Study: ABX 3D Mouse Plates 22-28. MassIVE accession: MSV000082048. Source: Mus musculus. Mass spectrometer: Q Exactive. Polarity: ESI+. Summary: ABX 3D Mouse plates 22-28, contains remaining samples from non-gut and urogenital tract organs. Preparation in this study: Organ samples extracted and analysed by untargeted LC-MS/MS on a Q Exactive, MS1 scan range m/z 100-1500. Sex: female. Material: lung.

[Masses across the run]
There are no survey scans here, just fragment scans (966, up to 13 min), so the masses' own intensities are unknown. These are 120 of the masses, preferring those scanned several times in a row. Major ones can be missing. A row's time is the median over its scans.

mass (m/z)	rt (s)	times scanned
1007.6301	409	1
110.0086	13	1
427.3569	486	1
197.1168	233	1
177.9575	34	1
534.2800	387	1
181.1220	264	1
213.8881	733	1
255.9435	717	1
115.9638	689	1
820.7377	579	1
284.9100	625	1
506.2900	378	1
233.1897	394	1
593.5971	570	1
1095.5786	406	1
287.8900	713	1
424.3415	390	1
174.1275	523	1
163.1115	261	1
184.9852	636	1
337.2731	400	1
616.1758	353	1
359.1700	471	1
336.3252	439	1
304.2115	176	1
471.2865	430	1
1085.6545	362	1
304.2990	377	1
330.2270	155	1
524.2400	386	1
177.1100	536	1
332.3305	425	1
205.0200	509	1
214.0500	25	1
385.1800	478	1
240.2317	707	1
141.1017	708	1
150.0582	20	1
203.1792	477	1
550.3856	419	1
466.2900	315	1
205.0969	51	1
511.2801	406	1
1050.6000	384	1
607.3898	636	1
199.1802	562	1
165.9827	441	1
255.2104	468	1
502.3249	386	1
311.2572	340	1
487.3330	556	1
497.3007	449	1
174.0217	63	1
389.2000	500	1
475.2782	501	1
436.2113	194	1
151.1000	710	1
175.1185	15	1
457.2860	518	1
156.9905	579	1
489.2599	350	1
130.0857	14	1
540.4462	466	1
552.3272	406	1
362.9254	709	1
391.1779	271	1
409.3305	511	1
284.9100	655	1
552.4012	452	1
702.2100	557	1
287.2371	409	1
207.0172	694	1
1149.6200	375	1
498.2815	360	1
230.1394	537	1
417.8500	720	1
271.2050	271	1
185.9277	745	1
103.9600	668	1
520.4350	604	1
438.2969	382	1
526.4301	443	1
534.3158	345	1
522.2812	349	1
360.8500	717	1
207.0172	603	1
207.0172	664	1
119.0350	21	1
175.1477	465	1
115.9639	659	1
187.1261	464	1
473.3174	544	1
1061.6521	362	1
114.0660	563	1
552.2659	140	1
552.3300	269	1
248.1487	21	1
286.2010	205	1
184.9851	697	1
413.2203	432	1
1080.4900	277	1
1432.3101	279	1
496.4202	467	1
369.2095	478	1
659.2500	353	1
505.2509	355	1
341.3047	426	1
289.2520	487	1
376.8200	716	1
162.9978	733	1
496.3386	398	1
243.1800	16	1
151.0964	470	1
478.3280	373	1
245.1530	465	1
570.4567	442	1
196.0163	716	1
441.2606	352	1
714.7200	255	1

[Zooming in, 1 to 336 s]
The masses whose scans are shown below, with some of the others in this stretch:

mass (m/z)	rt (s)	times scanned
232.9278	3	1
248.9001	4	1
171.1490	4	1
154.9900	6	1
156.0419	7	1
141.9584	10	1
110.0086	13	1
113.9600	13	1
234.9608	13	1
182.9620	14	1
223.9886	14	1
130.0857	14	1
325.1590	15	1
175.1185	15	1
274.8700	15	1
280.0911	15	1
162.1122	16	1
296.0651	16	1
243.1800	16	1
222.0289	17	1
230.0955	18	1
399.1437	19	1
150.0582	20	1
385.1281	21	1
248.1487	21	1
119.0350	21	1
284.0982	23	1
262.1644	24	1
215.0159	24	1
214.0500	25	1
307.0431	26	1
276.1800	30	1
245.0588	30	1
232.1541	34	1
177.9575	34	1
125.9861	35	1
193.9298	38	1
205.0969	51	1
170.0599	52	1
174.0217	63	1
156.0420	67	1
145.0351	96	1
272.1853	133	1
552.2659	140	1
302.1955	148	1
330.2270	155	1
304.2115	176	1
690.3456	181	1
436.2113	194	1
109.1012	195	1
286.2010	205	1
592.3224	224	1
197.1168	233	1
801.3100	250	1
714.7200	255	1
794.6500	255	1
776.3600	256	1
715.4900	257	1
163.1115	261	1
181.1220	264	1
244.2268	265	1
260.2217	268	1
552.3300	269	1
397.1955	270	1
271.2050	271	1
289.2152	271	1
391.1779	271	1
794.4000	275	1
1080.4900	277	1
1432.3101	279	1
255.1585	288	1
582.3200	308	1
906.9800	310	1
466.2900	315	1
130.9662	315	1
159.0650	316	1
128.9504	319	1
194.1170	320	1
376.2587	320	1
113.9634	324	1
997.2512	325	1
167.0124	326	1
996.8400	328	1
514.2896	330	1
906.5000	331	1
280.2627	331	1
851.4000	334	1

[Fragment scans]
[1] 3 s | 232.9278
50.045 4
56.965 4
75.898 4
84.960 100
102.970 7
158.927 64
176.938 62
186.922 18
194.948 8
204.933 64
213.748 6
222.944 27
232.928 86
Likely inorganic or metal-containing ion.

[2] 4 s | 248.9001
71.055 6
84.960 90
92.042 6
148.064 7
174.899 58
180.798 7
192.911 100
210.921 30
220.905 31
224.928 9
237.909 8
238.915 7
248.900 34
Likely inorganic or metal-containing ion.

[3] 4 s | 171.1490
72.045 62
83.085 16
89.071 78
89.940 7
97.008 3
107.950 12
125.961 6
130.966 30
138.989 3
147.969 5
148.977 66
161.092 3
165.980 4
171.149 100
Tentatively 3-Cyclohexyl-1,1-dimethylurea, CN(C)C(=O)NC1CCCCC1 (C9H18N2O, [M+H]+).
Assigned peaks: 72.045 = C3H6NO+ (loss of C6H13N) | 83.085 = C6H11+ (loss of C3H8N2O) | 89.071 = C3H9N2O+ (loss of C6H10) | 171.149 = precursor
Candidates for C9H18N2O [M+H]+, with the chance of each: 3-Cyclohexyl-1,1-dimethylurea, CN(C)C(=O)NC1CCCCC1 (59%) | none of these (41%)

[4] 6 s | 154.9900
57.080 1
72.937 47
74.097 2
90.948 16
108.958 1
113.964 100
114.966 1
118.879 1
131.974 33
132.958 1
Likely inorganic or metal-containing ion.

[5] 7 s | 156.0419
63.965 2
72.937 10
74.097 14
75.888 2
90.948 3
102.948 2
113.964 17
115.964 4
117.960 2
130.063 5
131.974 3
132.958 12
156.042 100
Likely inorganic or metal-containing ion. A better scan would help confirm this.

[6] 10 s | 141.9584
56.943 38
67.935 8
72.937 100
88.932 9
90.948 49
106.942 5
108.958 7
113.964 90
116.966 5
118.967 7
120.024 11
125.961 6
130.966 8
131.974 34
Likely inorganic or metal-containing ion.

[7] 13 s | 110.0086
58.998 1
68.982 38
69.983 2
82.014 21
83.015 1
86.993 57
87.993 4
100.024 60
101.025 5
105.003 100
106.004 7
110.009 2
Reads as magnesium adduct ion (MgC3H4NO2+).

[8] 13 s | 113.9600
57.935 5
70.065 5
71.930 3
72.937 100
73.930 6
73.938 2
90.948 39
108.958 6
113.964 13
Likely inorganic or metal-containing ion.

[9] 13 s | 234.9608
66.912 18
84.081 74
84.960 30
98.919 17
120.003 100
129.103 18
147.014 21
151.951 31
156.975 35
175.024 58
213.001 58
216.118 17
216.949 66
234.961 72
Likely inorganic or metal-containing ion. A better scan would help confirm this.

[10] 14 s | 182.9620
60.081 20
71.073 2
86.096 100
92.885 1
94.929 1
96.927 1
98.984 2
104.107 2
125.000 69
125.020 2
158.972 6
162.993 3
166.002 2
No annotation.

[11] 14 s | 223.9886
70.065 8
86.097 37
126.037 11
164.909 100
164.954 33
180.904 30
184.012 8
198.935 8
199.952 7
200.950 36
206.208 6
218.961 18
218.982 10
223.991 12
Likely inorganic or metal-containing ion.

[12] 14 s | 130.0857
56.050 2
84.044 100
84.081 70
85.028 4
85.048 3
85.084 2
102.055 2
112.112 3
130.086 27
Tentatively Pipecolic acid, O=C(O)C1CCCCN1 (C6H11NO2, [M+H]+).
Assigned peaks: 84.044 = C4H6NO+ (loss of C2H6O) | 84.081 = C5H10N+ (loss of CH2O2) | 130.086 = precursor
Candidates for C6H11NO2 [M+H]+, with the chance of each: Pipecolic acid, O=C(O)C1CCCCN1 (70%) | none of these (30%)

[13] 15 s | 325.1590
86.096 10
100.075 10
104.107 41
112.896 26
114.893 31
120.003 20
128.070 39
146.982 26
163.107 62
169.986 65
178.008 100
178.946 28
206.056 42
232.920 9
Neutral losses: C6H10O5 to 163.107. Small ions: 128.070 C6H10NO2+, 104.107 C5H14NO+, 100.075 C5H10NO+, 86.096 C5H12N+.

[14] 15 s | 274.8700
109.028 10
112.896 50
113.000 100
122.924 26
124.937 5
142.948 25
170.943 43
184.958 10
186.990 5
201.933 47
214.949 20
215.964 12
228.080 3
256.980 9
Likely inorganic or metal-containing ion. A better scan would help confirm this.

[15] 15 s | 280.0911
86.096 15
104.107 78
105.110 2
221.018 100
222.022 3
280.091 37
[M+Na]+ of C8H20NO6P: Glycero-3-phosphocholine, C[N+](C)(C)CCOP(=O)([O-])OCC(O)CO.
Assigned peaks: 86.096 = C5H12N+ | 104.107 = C5H14NO+ choline | 221.018 = C5H11NaO6P+ (piece *CCOP(=O)([O-])OCC(O)CO) | 280.091 = precursor
Candidates for C8H20NO6P [M+Na]+, with the chance of each: Glycero-3-phosphocholine, C[N+](C)(C)CCOP(=O)([O-])OCC(O)CO (98%) | none of these (2%)

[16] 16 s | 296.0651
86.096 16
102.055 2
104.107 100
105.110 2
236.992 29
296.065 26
Appears at about the same time as scan 15, and together they fit one molecule, C8H20NO6P, as [M+Na]+ there and [M+K]+ here. [M+K]+ of C8H20NO6P, probably Glycero-3-phosphocholine, C[N+](C)(C)CCOP(=O)([O-])OCC(O)CO.
Assigned peaks: 86.096 = C5H12N+ | 104.107 = C5H14NO+ choline | 236.992 = C5H11KO6P+ (piece *CCOP(=O)([O-])OCC(O)CO) | 296.065 = precursor
Candidates for C8H20NO6P [M+K]+, with the chance of each: Glycero-3-phosphocholine, C[N+](C)(C)CCOP(=O)([O-])OCC(O)CO (87%) | none of these (13%)

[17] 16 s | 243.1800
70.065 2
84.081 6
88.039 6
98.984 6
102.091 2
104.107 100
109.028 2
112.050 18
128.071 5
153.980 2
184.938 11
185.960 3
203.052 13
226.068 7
Small ions: 128.071 C6H10NO2+, 112.050 C4H6N3O+, 104.107 C5H14NO+, 88.039 C3H6NO2+, 84.081 C5H10N+.

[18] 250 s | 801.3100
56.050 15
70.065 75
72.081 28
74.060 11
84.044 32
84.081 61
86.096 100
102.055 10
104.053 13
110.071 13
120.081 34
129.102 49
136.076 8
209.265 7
Small ions: 129.102 C6H13N2O+, 120.081 C8H10N+, 110.071 C5H8N3+, 102.055 C4H8NO2+, 86.096 C5H12N+, 84.081 C5H10N+, 84.044 C4H6NO+, 74.060 C3H8NO+, 72.081 C4H10N+, 70.065 C4H8N+.

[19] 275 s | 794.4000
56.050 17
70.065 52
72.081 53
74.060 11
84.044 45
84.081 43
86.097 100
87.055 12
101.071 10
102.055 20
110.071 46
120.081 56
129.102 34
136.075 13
Small ions: 136.075 C8H10NO+, 129.102 C6H13N2O+, 120.081 C8H10N+, 110.071 C5H8N3+, 102.055 C4H8NO2+, 101.071 C4H9N2O+, 87.055 C3H7N2O+, 86.097 C5H12N+, 84.081 C5H10N+, 84.044 C4H6NO+, 74.060 C3H8NO+, 72.081 C4H10N+, 70.065 C4H8N+.

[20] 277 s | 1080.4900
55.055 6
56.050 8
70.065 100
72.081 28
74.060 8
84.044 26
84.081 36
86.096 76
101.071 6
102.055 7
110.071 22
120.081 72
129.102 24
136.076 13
Small ions: 136.076 C8H10NO+, 129.102 C6H13N2O+, 120.081 C8H10N+, 110.071 C5H8N3+, 102.055 C4H8NO2+, 101.071 C4H9N2O+, 86.096 C5H12N+, 84.081 C5H10N+, 84.044 C4H6NO+, 74.060 C3H8NO+, 72.081 C4H10N+, 70.065 C4H8N+.

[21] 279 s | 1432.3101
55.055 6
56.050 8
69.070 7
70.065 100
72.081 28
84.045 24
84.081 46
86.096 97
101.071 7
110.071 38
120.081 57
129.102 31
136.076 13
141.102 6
Small ions: 141.102 C7H13N2O+, 136.076 C8H10NO+, 129.102 C6H13N2O+, 120.081 C8H10N+, 110.071 C5H8N3+, 101.071 C4H9N2O+, 86.096 C5H12N+, 84.081 C5H10N+, 84.045 C4H6NO+, 72.081 C4H10N+, 70.065 C4H8N+, 69.070 C5H9+.

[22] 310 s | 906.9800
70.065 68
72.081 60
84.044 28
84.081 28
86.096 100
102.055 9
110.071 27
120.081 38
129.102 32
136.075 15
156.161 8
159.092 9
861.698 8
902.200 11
Small ions: 159.092 C10H11N2+, 136.075 C8H10NO+, 129.102 C6H13N2O+, 120.081 C8H10N+, 110.071 C5H8N3+, 102.055 C4H8NO2+, 86.096 C5H12N+, 84.081 C5H10N+, 84.044 C4H6NO+, 72.081 C4H10N+, 70.065 C4H8N+.

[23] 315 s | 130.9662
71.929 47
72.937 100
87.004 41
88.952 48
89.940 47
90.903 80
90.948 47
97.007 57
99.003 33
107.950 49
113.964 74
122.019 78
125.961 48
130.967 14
Reads as iron adduct ion (FeC2H5NO2+).

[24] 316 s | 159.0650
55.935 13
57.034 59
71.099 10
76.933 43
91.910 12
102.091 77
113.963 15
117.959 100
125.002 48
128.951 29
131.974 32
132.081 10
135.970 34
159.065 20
Ion formula probably C7H11O4+. A better scan would help confirm this.

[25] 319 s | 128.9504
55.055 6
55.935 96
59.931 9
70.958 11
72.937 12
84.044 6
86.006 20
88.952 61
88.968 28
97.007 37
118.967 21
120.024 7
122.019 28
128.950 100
Likely inorganic or metal-containing ion.

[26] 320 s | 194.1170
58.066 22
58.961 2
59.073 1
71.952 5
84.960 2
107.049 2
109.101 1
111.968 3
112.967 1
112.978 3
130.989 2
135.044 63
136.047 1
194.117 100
Tentatively (4-carboxyphenyl)methyl-trimethylazanium, C[N+](C)(C)Cc1ccc(C(=O)O)cc1 (C11H16NO2, [M]+).
Assigned peaks: 58.066 = C3H8N+ | 135.044 = C8H7O2+ (loss of C3H9N) | 194.117 = precursor
Candidates for C11H16NO2 [M]+, with the chance of each: (4-carboxyphenyl)methyl-trimethylazanium, C[N+](C)(C)Cc1ccc(C(=O)O)cc1 (57%) | (3-carboxyphenyl)methyl-trimethylazanium, C[N+](C)(C)Cc1cccc(C(=O)O)c1 (6%) | none of these (37%)

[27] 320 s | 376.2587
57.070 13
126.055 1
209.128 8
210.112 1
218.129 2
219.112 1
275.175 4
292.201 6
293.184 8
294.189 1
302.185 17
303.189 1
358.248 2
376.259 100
[M+H]+ of C21H33N3O3, probably CC(C)(C)C(=O)Nc1cc(NC(=O)C(C)(C)C)cc(NC(=O)C(C)(C)C)c1.
Assigned peaks: 57.070 = C4H9+ (piece *C(C)(C)C) | 126.055 = C6H8NO2+ | 209.128 = C11H17N2O2+ | 210.112 = C11H16NO3+ | 218.129 = C12H16N3O+ | 219.112 = C12H15N2O2+ | 275.175 = C16H23N2O2+ (piece *c1cc(NC(=O)C(C)(C)C)cc(NC(=O)C(C)(C)C)c1) | 292.201 = C16H26N3O2+ (piece *Nc1cc(NC(=O)C(C)(C)C)cc(NC(=O)C(C)(C)C)c1) | 302.185 = C17H24N3O2+ (loss of C4H10O) | 358.248 = C21H32N3O2+ (loss of H2O) | 376.259 = precursor
Candidates for C21H33N3O3 [M+H]+, with the chance of each: CC(C)(C)C(=O)Nc1cc(NC(=O)C(C)(C)C)cc(NC(=O)C(C)(C)C)c1 (76%) | none of these (24%)

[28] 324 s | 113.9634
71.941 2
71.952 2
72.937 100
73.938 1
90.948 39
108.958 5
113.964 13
Reads as iron adduct ion (FeC2H4NO+).

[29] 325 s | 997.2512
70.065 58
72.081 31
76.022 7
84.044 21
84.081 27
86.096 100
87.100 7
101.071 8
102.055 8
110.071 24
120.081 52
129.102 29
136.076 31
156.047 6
Small ions: 136.076 C8H10NO+, 129.102 C6H13N2O+, 120.081 C8H10N+, 110.071 C5H8N3+, 102.055 C4H8NO2+, 101.071 C4H9N2O+, 86.096 C5H12N+, 84.081 C5H10N+, 84.044 C4H6NO+, 72.081 C4H10N+, 70.065 C4H8N+.

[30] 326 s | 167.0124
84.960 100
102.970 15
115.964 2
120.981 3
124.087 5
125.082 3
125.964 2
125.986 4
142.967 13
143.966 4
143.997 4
Reads as calcium adduct ion (CaC5H7N2O2+).

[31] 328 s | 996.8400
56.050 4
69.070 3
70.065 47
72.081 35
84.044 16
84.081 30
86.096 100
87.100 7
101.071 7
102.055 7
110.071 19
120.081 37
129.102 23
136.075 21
Small ions: 136.075 C8H10NO+, 129.102 C6H13N2O+, 120.081 C8H10N+, 110.071 C5H8N3+, 102.055 C4H8NO2+, 101.071 C4H9N2O+, 86.096 C5H12N+, 84.081 C5H10N+, 84.044 C4H6NO+, 72.081 C4H10N+, 70.065 C4H8N+.

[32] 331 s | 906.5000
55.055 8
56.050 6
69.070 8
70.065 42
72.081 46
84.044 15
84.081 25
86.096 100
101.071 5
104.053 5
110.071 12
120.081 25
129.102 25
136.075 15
Small ions: 136.075 C8H10NO+, 129.102 C6H13N2O+, 120.081 C8H10N+, 110.071 C5H8N3+, 101.071 C4H9N2O+, 86.096 C5H12N+, 84.081 C5H10N+, 84.044 C4H6NO+, 72.081 C4H10N+, 70.065 C4H8N+, 69.070 C5H9+, 55.055 C4H7+.

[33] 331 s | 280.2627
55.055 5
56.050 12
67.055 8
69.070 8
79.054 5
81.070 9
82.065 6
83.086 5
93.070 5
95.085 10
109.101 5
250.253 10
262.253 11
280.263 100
Tentatively the lipid SPB 18:2;O2 (C18H35NO2, [M+H-H2O]+).
Assigned peaks: 55.055 = C4H7+ | 56.050 = C3H6N+ | 67.055 = C5H7+ | 69.070 = C5H9+ | 79.054 = C6H7+ | 81.070 = C6H9+ | 82.065 = C5H8N+ | 83.086 = C6H11+ | 93.070 = C7H9+ | 95.085 = C7H11+ | 109.101 = C8H13+ | 250.253 = C17H32N+ (loss of CH2O) | 262.253 = C18H32N+ (loss of H2O) | 280.263 = precursor

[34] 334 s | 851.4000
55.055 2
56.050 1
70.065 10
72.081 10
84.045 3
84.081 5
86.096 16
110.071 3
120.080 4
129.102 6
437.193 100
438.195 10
Small ions: 129.102 C6H13N2O+, 86.096 C5H12N+, 84.081 C5H10N+, 72.081 C4H10N+, 70.065 C4H8N+.

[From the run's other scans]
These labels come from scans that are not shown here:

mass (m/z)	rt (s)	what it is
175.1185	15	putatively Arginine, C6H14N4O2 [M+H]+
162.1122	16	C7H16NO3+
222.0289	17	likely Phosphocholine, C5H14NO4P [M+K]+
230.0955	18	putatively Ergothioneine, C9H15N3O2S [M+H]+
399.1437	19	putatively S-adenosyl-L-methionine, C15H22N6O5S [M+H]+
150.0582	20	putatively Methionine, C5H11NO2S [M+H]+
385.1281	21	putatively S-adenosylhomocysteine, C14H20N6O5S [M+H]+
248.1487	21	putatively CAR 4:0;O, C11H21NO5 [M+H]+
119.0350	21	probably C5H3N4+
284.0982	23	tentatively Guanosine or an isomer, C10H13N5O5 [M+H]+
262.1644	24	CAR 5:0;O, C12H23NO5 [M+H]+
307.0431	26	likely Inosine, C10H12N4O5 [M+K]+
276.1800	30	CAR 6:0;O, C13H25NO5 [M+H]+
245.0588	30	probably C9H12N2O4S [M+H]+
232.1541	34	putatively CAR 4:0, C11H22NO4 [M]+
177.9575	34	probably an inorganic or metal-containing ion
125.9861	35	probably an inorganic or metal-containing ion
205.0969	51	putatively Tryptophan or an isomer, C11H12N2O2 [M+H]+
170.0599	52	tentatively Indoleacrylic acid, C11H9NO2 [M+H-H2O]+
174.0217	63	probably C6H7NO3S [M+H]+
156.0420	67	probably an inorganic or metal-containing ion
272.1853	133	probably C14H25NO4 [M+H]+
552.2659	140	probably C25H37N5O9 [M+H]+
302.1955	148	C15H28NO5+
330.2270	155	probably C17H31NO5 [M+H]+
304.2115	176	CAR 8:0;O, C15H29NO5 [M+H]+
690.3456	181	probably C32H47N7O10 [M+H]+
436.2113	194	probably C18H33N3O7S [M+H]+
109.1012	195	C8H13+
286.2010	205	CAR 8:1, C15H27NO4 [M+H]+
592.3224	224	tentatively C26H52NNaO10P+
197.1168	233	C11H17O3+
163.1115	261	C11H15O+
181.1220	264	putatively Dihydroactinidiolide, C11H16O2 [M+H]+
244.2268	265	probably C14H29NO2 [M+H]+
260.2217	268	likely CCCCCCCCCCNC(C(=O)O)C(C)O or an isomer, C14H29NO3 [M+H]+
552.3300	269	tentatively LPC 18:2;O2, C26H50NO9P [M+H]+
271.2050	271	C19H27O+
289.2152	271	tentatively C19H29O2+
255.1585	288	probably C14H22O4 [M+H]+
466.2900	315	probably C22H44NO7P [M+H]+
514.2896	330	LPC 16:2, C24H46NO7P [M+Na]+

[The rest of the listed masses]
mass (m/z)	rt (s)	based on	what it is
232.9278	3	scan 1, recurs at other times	probably an inorganic or metal-containing ion (perhaps background, or a peak's tail)
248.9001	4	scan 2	probably an inorganic or metal-containing ion
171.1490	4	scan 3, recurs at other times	tentatively 3-Cyclohexyl-1,1-dimethylurea, C9H18N2O [M+H]+ (perhaps background, or a peak's tail)
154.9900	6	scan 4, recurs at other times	probably an inorganic or metal-containing ion (perhaps background, or a peak's tail)
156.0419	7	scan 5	probably an inorganic or metal-containing ion
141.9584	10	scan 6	probably an inorganic or metal-containing ion
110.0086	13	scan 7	probably a magnesium adduct ion
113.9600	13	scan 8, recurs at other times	probably an inorganic or metal-containing ion (perhaps background, or a peak's tail)
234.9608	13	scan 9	probably an inorganic or metal-containing ion
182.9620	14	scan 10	no label
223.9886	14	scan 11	probably an inorganic or metal-containing ion
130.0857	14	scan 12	tentatively Pipecolic acid, C6H11NO2 [M+H]+
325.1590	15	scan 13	no label
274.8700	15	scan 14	probably an inorganic or metal-containing ion
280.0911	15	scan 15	Glycero-3-phosphocholine, C8H20NO6P [M+Na]+
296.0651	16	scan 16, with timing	probably [M+K]+ of the molecule that gives 280.0911 (Glycero-3-phosphocholine)
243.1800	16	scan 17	no label
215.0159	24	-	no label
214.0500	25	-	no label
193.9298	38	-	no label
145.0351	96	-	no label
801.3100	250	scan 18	no label
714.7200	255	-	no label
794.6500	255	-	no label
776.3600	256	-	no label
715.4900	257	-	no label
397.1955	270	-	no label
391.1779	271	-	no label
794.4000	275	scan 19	no label
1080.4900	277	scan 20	no label
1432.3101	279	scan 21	no label
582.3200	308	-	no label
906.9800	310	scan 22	no label
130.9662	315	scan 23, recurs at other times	probably an iron adduct ion (perhaps background, or a peak's tail)
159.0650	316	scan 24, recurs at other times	tentatively C7H11O4+ (perhaps background, or a peak's tail)
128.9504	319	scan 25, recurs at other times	probably an inorganic or metal-containing ion (perhaps background, or a peak's tail)
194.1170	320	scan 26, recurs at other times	tentatively (4-carboxyphenyl)methyl-trimethylazanium, C11H16NO2 [M]+, usually a lab contaminant (perhaps background, or a peak's tail)
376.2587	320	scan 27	likely CC(C)(C)C(=O)Nc1cc(NC(=O)C(C)(C)C)cc(NC(=O)C(C)(C)C)c1, C21H33N3O3 [M+H]+, usually a lab contaminant
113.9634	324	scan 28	probably an iron adduct ion
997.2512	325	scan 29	no label
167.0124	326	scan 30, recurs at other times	probably a calcium adduct ion (perhaps background, or a peak's tail)
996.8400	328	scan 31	no label
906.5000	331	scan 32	no label
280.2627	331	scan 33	tentatively SPB 18:2;O2, C18H35NO2 [M+H-H2O]+
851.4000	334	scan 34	no label

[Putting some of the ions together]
- At 15 s, 2 masses probably come from one molecule, Glycero-3-phosphocholine (C8H20NO6P): 280.0911 [M+Na]+ and 296.0651 [M+K]+.